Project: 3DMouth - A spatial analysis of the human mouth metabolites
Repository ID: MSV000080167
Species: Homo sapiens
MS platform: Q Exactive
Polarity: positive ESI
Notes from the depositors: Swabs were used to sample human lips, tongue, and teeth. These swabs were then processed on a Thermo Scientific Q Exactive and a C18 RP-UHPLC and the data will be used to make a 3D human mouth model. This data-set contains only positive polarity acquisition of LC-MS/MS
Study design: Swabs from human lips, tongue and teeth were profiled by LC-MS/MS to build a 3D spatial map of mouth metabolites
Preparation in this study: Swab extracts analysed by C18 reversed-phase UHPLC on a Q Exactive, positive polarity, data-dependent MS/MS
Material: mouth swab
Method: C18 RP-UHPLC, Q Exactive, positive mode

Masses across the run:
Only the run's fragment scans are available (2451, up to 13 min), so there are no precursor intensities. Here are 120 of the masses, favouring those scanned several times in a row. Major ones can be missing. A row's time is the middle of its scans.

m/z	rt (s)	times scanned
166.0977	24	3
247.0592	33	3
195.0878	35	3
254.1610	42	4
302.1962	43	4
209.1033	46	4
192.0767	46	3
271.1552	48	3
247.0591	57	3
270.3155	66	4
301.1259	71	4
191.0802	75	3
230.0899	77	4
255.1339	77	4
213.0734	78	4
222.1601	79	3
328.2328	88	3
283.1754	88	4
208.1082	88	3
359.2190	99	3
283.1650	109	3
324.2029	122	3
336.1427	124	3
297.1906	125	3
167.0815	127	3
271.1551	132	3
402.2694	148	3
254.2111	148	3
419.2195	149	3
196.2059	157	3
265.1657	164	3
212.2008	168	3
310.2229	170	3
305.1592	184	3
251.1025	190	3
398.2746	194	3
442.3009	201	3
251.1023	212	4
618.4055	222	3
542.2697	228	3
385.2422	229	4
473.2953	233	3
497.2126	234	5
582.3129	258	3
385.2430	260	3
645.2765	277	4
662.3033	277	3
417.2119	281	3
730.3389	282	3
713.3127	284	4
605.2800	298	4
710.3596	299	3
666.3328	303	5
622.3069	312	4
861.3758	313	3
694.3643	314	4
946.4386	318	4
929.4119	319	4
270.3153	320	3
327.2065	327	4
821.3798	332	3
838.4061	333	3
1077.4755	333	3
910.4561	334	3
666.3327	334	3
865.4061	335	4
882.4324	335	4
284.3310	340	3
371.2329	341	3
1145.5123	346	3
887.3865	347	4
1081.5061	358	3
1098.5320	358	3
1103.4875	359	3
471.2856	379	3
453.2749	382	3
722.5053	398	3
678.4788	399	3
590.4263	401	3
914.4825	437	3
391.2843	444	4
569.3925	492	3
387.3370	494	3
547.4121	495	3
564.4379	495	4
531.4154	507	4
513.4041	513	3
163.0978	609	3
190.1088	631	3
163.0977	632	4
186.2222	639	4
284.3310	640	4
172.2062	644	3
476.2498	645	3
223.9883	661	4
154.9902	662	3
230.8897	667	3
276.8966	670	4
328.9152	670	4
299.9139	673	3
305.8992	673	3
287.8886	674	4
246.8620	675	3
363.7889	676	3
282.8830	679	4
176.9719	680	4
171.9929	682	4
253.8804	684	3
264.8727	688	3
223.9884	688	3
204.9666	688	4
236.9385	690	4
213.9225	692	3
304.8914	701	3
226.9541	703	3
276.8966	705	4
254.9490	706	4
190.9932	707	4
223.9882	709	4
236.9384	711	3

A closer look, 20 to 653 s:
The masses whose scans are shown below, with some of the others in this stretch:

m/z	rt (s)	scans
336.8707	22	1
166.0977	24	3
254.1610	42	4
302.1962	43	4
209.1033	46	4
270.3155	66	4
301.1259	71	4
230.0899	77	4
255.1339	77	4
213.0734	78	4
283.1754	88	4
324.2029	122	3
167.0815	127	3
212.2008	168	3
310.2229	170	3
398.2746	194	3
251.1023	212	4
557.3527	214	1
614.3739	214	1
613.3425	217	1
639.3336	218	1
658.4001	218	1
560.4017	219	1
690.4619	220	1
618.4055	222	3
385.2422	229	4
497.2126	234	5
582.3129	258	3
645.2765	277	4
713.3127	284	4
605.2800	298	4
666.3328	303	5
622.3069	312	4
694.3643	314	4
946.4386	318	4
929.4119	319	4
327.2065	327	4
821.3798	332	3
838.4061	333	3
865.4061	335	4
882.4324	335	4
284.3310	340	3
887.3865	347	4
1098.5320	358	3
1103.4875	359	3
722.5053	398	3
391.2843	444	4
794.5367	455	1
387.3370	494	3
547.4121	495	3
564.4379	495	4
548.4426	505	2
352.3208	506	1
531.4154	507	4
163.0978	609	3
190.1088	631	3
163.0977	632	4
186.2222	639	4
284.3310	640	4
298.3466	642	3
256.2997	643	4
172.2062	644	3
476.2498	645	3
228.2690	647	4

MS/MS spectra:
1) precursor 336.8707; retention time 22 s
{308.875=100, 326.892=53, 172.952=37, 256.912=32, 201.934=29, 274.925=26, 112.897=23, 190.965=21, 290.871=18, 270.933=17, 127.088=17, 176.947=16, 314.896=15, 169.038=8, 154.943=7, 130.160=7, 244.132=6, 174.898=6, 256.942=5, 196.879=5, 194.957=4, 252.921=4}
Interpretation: Reads as inorganic or metal-containing ion. (p = 0.80)

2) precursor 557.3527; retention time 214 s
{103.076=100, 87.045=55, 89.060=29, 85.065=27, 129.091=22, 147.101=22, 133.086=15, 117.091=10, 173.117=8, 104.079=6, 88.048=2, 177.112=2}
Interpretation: [M+H]+ of C26H52O12; best candidate, uncertain: C=CCOCCOCCOCCOCCOCCOCCOCCOCCOCCOCCOCCOC. (p = 0.61).
Ranked candidates for C26H52O12 [M+H]+:
C=CCOCCOCCOCCOCCOCCOCCOCCOCCOCCOCCOCCOC (0.61)
COCCOCCOCCOCCOCCOCCOCCOCCOCCOCCOC1CCCCO1 (0.06)
C=COCCCOCCOCCOCCOCCOCCOCCOCCOCCOCCOCCOC (0.03)
something else (0.30)
Annotated peaks:
173.117 C9H17O3+
147.101 C7H15O3+
129.091 C7H13O2+
117.091 C6H13O2+
103.076 C5H11O2+
89.060 C4H9O2+
87.045 C4H7O2+
85.065 C5H9O+

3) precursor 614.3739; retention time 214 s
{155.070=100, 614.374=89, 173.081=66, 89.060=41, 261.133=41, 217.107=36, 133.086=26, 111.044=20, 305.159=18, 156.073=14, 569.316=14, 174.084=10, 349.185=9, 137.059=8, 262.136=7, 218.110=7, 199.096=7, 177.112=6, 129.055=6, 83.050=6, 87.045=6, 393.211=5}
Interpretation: Precursor loses C2H7N to 569.316. Fragments with one fitting formula: 89.060 C4H9O2+, 87.045 C4H7O2+. Commonly read as 89.060 (polyethylene glycol unit), though other structures fit.

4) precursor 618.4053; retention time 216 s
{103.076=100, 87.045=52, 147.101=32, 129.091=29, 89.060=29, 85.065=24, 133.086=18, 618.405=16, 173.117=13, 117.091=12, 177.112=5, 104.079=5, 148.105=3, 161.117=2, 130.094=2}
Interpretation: [M+NH4]+ of C28H56O13; best candidate, uncertain: C=CCOCCOCCOCCOCCOCCOCCOCCOCCOCCOCCOCCOCCOC. (p = 0.58). Class: Organooxygen compounds.
Ranked candidates for C28H56O13 [M+NH4]+:
C=CCOCCOCCOCCOCCOCCOCCOCCOCCOCCOCCOCCOCCOC (0.58)
COCCOCCOCCOCCOCCOCCOCCOCCOCCOCCOCCOC1CCCCO1 (0.05)
C=COCCCOCCOCCOCCOCCOCCOCCOCCOCCOCCOCCOCCOC (0.03)
something else (0.34)
Annotated peaks:
618.405 C28H60NO13+ (precursor)
177.112 C8H17O4+
173.117 C9H17O3+
147.101 C7H15O3+
129.091 C7H13O2+
117.091 C6H13O2+
103.076 C5H11O2+
89.060 C4H9O2+
87.045 C4H7O2+
85.065 C5H9O+

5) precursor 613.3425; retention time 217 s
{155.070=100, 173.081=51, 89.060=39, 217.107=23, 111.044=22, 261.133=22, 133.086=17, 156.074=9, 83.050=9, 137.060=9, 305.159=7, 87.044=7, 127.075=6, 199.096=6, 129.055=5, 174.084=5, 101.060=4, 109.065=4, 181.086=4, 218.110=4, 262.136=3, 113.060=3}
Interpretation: Best ion formula, uncertain: C28H53O14+. (p = 0.90).
Annotated peaks:
305.159 C14H25O7+
261.133 C12H21O6+
217.107 C10H17O5+
199.096 C10H15O4+
137.060 C8H9O2+
129.055 C6H9O3+
127.075 C7H11O2+
111.044 C6H7O2+
109.065 C7H9O+
101.060 C5H9O2+
89.060 C4H9O2+
87.044 C4H7O2+
83.050 C5H7O+

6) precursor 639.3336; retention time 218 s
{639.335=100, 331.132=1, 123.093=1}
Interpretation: Comes out with scan 4, and together they fit one molecule, C28H56O13, as [M+NH4]+ there and [M+K]+ here. The ion is then C28H56KO13+.

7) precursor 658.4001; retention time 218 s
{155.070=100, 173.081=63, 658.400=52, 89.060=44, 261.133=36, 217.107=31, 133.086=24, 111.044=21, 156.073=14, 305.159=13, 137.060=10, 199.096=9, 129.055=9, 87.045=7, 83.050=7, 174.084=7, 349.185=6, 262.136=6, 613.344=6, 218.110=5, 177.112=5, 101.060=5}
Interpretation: Best ion formula, uncertain: C30H60NO14+. (p = 0.53).
Annotated peaks:
658.400 C30H60NO14+ (precursor)
613.344 C28H53O14+ (C2H7N lost)
349.185 C16H29O8+
305.159 C14H25O7+
261.133 C12H21O6+
217.107 C10H17O5+
199.096 C10H15O4+
177.112 C8H17O4+
137.060 C8H9O2+
129.055 C6H9O3+
111.044 C6H7O2+
101.060 C5H9O2+
89.060 C4H9O2+
87.045 C4H7O2+
83.050 C5H7O+

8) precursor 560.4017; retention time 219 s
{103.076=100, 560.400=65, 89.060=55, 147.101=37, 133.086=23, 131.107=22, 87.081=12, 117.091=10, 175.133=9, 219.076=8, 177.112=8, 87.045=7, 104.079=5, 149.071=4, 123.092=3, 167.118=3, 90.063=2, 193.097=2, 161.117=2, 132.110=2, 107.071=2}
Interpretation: Best ion formula, uncertain: C26H58NO11+. (p = 0.54).
Annotated peaks:
560.400 C26H58NO11+ (precursor)
177.112 C8H17O4+
175.133 C9H19O3+
147.101 C7H15O3+
131.107 C7H15O2+
117.091 C6H13O2+
103.076 C5H11O2+
89.060 C4H9O2+
87.081 C5H11O+
87.045 C4H7O2+

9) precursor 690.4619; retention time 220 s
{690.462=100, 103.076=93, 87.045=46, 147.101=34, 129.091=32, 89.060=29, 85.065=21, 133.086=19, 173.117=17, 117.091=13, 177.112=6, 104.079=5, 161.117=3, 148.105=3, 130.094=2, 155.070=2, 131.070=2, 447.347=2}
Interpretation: Best ion formula, uncertain: C32H68NO14+. (p = 0.52).
Annotated peaks:
690.462 C32H68NO14+ (precursor)
177.112 C8H17O4+
173.117 C9H17O3+
147.101 C7H15O3+
129.091 C7H13O2+
117.091 C6H13O2+
103.076 C5H11O2+
89.060 C4H9O2+
87.045 C4H7O2+
85.065 C5H9O+

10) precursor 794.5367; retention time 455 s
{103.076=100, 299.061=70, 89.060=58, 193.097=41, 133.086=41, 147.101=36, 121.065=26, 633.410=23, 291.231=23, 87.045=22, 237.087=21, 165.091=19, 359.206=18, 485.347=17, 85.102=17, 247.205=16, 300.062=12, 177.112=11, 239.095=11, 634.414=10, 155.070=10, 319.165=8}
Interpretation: Best ion formula, uncertain: C40H72N7O9+. This spectrum alone may not be enough to confirm it. (p = 0.59).
Ranked candidates for C40H71N7O9 [M+H]+:
Taxlllaid C, CC(C)CCC(=O)NC1C(=O)NC(C)C(=O)NC(CC(C)C)C(=O)NC(CC(C)C)C(=O)NC(CC(C)C)C(=O)NC(CC(C)C)C(=O)NC(C)C(=O)OC1C (0.13)
something else (0.87)
Annotated peaks:
633.410 C35H57N2O8+
247.205 C17H27O+
237.087 C11H13N2O4+
193.097 C10H13N2O2+
165.091 C10H13O2+
147.101 C7H15O3+
121.065 C8H9O+
103.076 C5H11O2+
87.045 C4H7O2+
85.102 C6H13+

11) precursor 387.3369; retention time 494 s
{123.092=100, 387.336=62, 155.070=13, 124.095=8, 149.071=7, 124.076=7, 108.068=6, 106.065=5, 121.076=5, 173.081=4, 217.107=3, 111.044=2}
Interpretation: C25H43N2O+; most likely C25H42N2O as [M+H]+. No structure assigned. (p = 0.96). Class: Benzene and substituted derivatives.
Annotated peaks:
387.336 C25H43N2O+ (precursor)
149.071 C8H9N2O+
124.076 C7H10NO+
123.092 C7H11N2+
121.076 C7H9N2+
106.065 C7H8N+

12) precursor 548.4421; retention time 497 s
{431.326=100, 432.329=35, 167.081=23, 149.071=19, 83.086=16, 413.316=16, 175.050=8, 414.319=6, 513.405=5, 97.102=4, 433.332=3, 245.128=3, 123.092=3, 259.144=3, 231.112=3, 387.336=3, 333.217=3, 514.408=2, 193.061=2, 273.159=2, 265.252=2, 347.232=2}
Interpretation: C32H58N3O4+; most likely C32H54N2O4 as [M+NH4]+. No structure assigned. (p = 0.92).
Annotated peaks:
513.405 C32H53N2O3+ (H2O + NH3 lost)
431.326 C26H43N2O3+
175.050 C9H7N2O2+
167.081 C8H11N2O2+
149.071 C8H9N2O+
83.086 C6H11+

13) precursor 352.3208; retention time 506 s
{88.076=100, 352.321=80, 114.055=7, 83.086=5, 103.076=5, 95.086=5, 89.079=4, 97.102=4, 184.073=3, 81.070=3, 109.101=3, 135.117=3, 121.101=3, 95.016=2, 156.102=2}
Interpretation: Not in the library, but it fragments like FA 18:1 amide of valine offset by -30.0106 = -CH2O. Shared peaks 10, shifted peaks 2. Ion C22H42NO2+, neutral C22H41NO2. The formula is firmer than the structure.
Annotated peaks:
352.321 C22H42NO2+ (precursor)
135.117 C10H15+
121.101 C9H13+
109.101 C8H13+
97.102 C7H13+
95.086 C7H11+
88.076 C4H10NO+
83.086 C6H11+
81.070 C6H9+

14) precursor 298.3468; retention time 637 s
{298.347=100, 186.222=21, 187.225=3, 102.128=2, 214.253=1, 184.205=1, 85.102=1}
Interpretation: Composition C20H44N+; not identified further. (p = 0.97). Class: Organonitrogen compounds.
Annotated peaks:
298.347 C20H44N+ (precursor)
186.222 C12H28N+
102.128 C6H16N+

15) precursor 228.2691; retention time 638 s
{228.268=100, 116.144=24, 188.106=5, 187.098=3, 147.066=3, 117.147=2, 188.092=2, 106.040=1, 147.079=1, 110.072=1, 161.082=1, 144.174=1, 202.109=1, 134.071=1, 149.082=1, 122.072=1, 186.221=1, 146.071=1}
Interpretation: Composition C15H34N+; not identified further. (p = 0.96). Class: Organonitrogen compounds.
Annotated peaks:
228.268 C15H34N+ (precursor)
116.144 C7H18N+

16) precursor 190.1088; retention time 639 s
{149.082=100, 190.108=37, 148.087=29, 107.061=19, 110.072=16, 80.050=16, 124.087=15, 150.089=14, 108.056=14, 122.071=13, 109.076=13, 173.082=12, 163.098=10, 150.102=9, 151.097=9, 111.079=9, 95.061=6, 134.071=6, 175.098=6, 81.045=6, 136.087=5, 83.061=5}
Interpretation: Composition C9H12N5+; not identified further. (p = 0.97).
Annotated peaks:
190.108 C9H12N5+ (precursor)
163.098 C8H11N4+ (HCN lost)
151.097 C7H11N4+ (C2HN lost)
150.102 C8H12N3+ (CN2 lost)
149.082 C7H9N4+ (C2H3N lost)
148.087 C8H10N3+ (CH2N2 lost)
136.087 C7H10N3+ (C2H2N2 lost)
134.071 C7H8N3+ (C2H4N2 lost)
124.087 C6H10N3+ (C3H2N2 lost)
122.071 C6H8N3+ (C3H4N2 lost)
110.072 C5H8N3+ (C4H4N2 lost)
109.076 C6H9N2+ (C3H3N3 lost)
108.056 C5H6N3+ (C4H6N2 lost)
107.061 C6H7N2+ (C3H5N3 lost)
95.061 C5H7N2+ (C4H5N3 lost)
83.061 C4H7N2+
81.045 C4H5N2+
80.050 C5H6N+

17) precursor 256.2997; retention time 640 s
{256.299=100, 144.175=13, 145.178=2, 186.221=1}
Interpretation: Composition C17H38N+; not identified further. (p = 1.00).
Annotated peaks:
256.299 C17H38N+ (precursor)
186.221 C12H28N+ (C5H10 lost)
144.175 C9H22N+

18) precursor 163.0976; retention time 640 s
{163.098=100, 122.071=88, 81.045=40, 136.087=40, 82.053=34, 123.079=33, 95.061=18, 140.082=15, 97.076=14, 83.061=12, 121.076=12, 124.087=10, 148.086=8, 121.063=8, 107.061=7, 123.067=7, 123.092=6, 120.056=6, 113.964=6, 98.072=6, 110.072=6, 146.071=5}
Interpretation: Composition C8H11N4+; not identified further. (p = 1.00).
Annotated peaks:
163.098 C8H11N4+ (precursor)
146.071 C8H8N3+ (NH3 lost)
136.087 C7H10N3+ (HCN lost)
124.087 C6H10N3+ (C2HN lost)
123.092 C7H11N2+ (CN2 lost)
123.067 C5H7N4+ (C3H4 lost)
122.071 C6H8N3+ (C2H3N lost)
121.076 C7H9N2+ (CH2N2 lost)
120.056 C6H6N3+ (C2H5N lost)
110.072 C5H8N3+ (C3H3N lost)
107.061 C6H7N2+ (C2H4N2 lost)
98.072 C4H8N3+ (C4H3N lost)
97.076 C5H9N2+ (C3H2N2 lost)
95.061 C5H7N2+ (C3H4N2 lost)
83.061 C4H7N2+ (C4H4N2 lost)
81.045 C4H5N2+ (C4H6N2 lost)

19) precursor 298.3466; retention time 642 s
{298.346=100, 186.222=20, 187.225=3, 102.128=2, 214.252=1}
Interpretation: Composition C20H44N+; not identified further. (p = 0.97). Class: Organonitrogen compounds.
Annotated peaks:
298.346 C20H44N+ (precursor)
186.222 C12H28N+
102.128 C6H16N+

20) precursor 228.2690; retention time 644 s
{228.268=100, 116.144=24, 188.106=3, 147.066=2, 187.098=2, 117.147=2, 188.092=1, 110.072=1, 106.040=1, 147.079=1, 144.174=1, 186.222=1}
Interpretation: Composition C15H34N+; not identified further. (p = 0.96). Class: Organonitrogen compounds.
Annotated peaks:
228.268 C15H34N+ (precursor)
116.144 C7H18N+

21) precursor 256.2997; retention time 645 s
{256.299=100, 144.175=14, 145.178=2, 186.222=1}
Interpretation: Composition C17H38N+; not identified further. (p = 1.00).
Annotated peaks:
256.299 C17H38N+ (precursor)
186.222 C12H28N+ (C5H10 lost)
144.175 C9H22N+

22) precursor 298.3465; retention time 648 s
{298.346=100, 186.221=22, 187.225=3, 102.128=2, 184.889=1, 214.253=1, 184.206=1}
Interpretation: Composition C20H44N+; not identified further. (p = 0.97). Class: Organonitrogen compounds.
Annotated peaks:
298.346 C20H44N+ (precursor)
186.221 C12H28N+
102.128 C6H16N+

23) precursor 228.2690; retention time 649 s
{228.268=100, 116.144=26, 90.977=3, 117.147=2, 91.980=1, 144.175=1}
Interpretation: Composition C15H34N+; not identified further. (p = 1.00). Class: Organonitrogen compounds.
Annotated peaks:
228.268 C15H34N+ (precursor)
116.144 C7H18N+

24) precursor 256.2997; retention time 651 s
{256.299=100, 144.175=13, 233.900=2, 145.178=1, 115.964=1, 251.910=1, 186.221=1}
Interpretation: Composition C17H38N+; not identified further. (p = 1.00).
Annotated peaks:
256.299 C17H38N+ (precursor)
186.221 C12H28N+ (C5H10 lost)
144.175 C9H22N+

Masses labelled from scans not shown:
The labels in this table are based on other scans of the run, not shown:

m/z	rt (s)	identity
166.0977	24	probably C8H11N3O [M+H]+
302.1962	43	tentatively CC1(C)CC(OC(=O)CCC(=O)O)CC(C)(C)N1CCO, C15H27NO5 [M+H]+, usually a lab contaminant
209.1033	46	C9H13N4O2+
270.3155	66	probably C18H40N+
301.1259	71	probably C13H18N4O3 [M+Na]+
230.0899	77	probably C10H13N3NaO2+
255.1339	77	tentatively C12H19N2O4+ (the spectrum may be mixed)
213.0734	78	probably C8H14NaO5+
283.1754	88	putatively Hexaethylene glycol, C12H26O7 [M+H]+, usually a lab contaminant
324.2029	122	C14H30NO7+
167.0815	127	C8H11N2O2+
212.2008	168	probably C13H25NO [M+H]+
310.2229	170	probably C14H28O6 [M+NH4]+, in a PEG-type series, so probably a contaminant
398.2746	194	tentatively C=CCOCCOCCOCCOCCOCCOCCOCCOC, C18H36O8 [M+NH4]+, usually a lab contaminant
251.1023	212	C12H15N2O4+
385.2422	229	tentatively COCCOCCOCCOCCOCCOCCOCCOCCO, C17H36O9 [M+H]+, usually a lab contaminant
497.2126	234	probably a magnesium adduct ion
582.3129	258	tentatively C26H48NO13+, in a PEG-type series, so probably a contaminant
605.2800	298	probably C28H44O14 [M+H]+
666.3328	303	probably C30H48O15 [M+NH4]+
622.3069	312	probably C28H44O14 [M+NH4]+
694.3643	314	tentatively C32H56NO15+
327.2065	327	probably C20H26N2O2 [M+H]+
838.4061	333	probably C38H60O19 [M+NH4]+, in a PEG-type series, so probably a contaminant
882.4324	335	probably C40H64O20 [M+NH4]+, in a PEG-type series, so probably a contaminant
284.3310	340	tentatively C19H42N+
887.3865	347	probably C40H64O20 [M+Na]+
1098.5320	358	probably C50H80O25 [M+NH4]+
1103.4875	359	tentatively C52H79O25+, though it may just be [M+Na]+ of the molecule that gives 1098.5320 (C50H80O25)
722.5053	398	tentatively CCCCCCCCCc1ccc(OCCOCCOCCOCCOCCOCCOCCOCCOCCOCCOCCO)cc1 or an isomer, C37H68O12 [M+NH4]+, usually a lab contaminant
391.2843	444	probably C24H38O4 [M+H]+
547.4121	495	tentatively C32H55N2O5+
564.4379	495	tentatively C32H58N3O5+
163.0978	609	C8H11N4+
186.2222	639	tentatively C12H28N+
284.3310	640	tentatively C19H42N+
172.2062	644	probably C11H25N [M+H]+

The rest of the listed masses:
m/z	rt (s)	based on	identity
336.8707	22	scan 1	probably an inorganic or metal-containing ion
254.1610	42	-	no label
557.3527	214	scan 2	tentatively C=CCOCCOCCOCCOCCOCCOCCOCCOCCOCCOCCOCCOC, C26H52O12 [M+H]+, usually a lab contaminant
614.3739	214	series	likely an ethoxylated polymer, one of a series with steps of C2H4O
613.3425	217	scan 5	tentatively C28H53O14+, in a PEG-type series, so probably a contaminant
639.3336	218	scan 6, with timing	probably [M+K]+ of the molecule that gives 618.4055 (tentatively C=CCOCCOCCOCCOCCOCCOCCOCCOCCOCCOCCOCCOCCOC), usually a lab contaminant
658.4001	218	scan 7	tentatively C30H60NO14+, in a PEG-type series, so probably a contaminant
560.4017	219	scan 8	tentatively C26H58NO11+
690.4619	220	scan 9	tentatively C32H68NO14+, in a PEG-type series, so probably a contaminant
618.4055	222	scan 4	tentatively C=CCOCCOCCOCCOCCOCCOCCOCCOCCOCCOCCOCCOCCOC, C28H56O13 [M+NH4]+, usually a lab contaminant
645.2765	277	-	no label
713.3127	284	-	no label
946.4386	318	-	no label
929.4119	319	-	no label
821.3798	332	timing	probably [M+H]+ of the molecule that gives 838.4061 (C38H60O19), in a PEG-type series, so probably a contaminant
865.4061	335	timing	probably [M+H]+ of the molecule that gives 882.4324 (C40H64O20), in a PEG-type series, so probably a contaminant
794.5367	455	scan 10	tentatively C40H72N7O9+
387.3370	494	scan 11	probably C25H42N2O [M+H]+
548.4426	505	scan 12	probably C32H54N2O4 [M+NH4]+
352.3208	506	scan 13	C22H42NO2+
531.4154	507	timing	probably [M+H]+ of the molecule that gives 548.4426 (C32H54N2O4)
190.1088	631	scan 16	C9H12N5+
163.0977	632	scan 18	C8H11N4+
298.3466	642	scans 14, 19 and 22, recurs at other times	C20H44N+ (perhaps background, or a peak's tail)
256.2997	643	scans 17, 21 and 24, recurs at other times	C17H38N+ (perhaps background, or a peak's tail)
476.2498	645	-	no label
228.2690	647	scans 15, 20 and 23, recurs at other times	C15H34N+ (perhaps background, or a peak's tail)

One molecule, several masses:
- At 222 s, 2 masses probably come from one molecule, tentatively C=CCOCCOCCOCCOCCOCCOCCOCCOCCOCCOCCOCCOCCOC (C28H56O13), usually a lab contaminant: 618.4055 [M+NH4]+ and 639.3336 [M+K]+.
- At 333 s, 2 masses probably come from one molecule, C38H60O19, in a PEG-type series, so probably a contaminant: 838.4061 [M+NH4]+ and 821.3798 [M+H]+.
- At 335 s, 2 masses probably come from one molecule, C40H64O20, in a PEG-type series, so probably a contaminant: 882.4324 [M+NH4]+ and 865.4061 [M+H]+.
- At 505 s, 2 masses probably come from one molecule, C32H54N2O4: 548.4426 [M+NH4]+ and 531.4154 [M+H]+.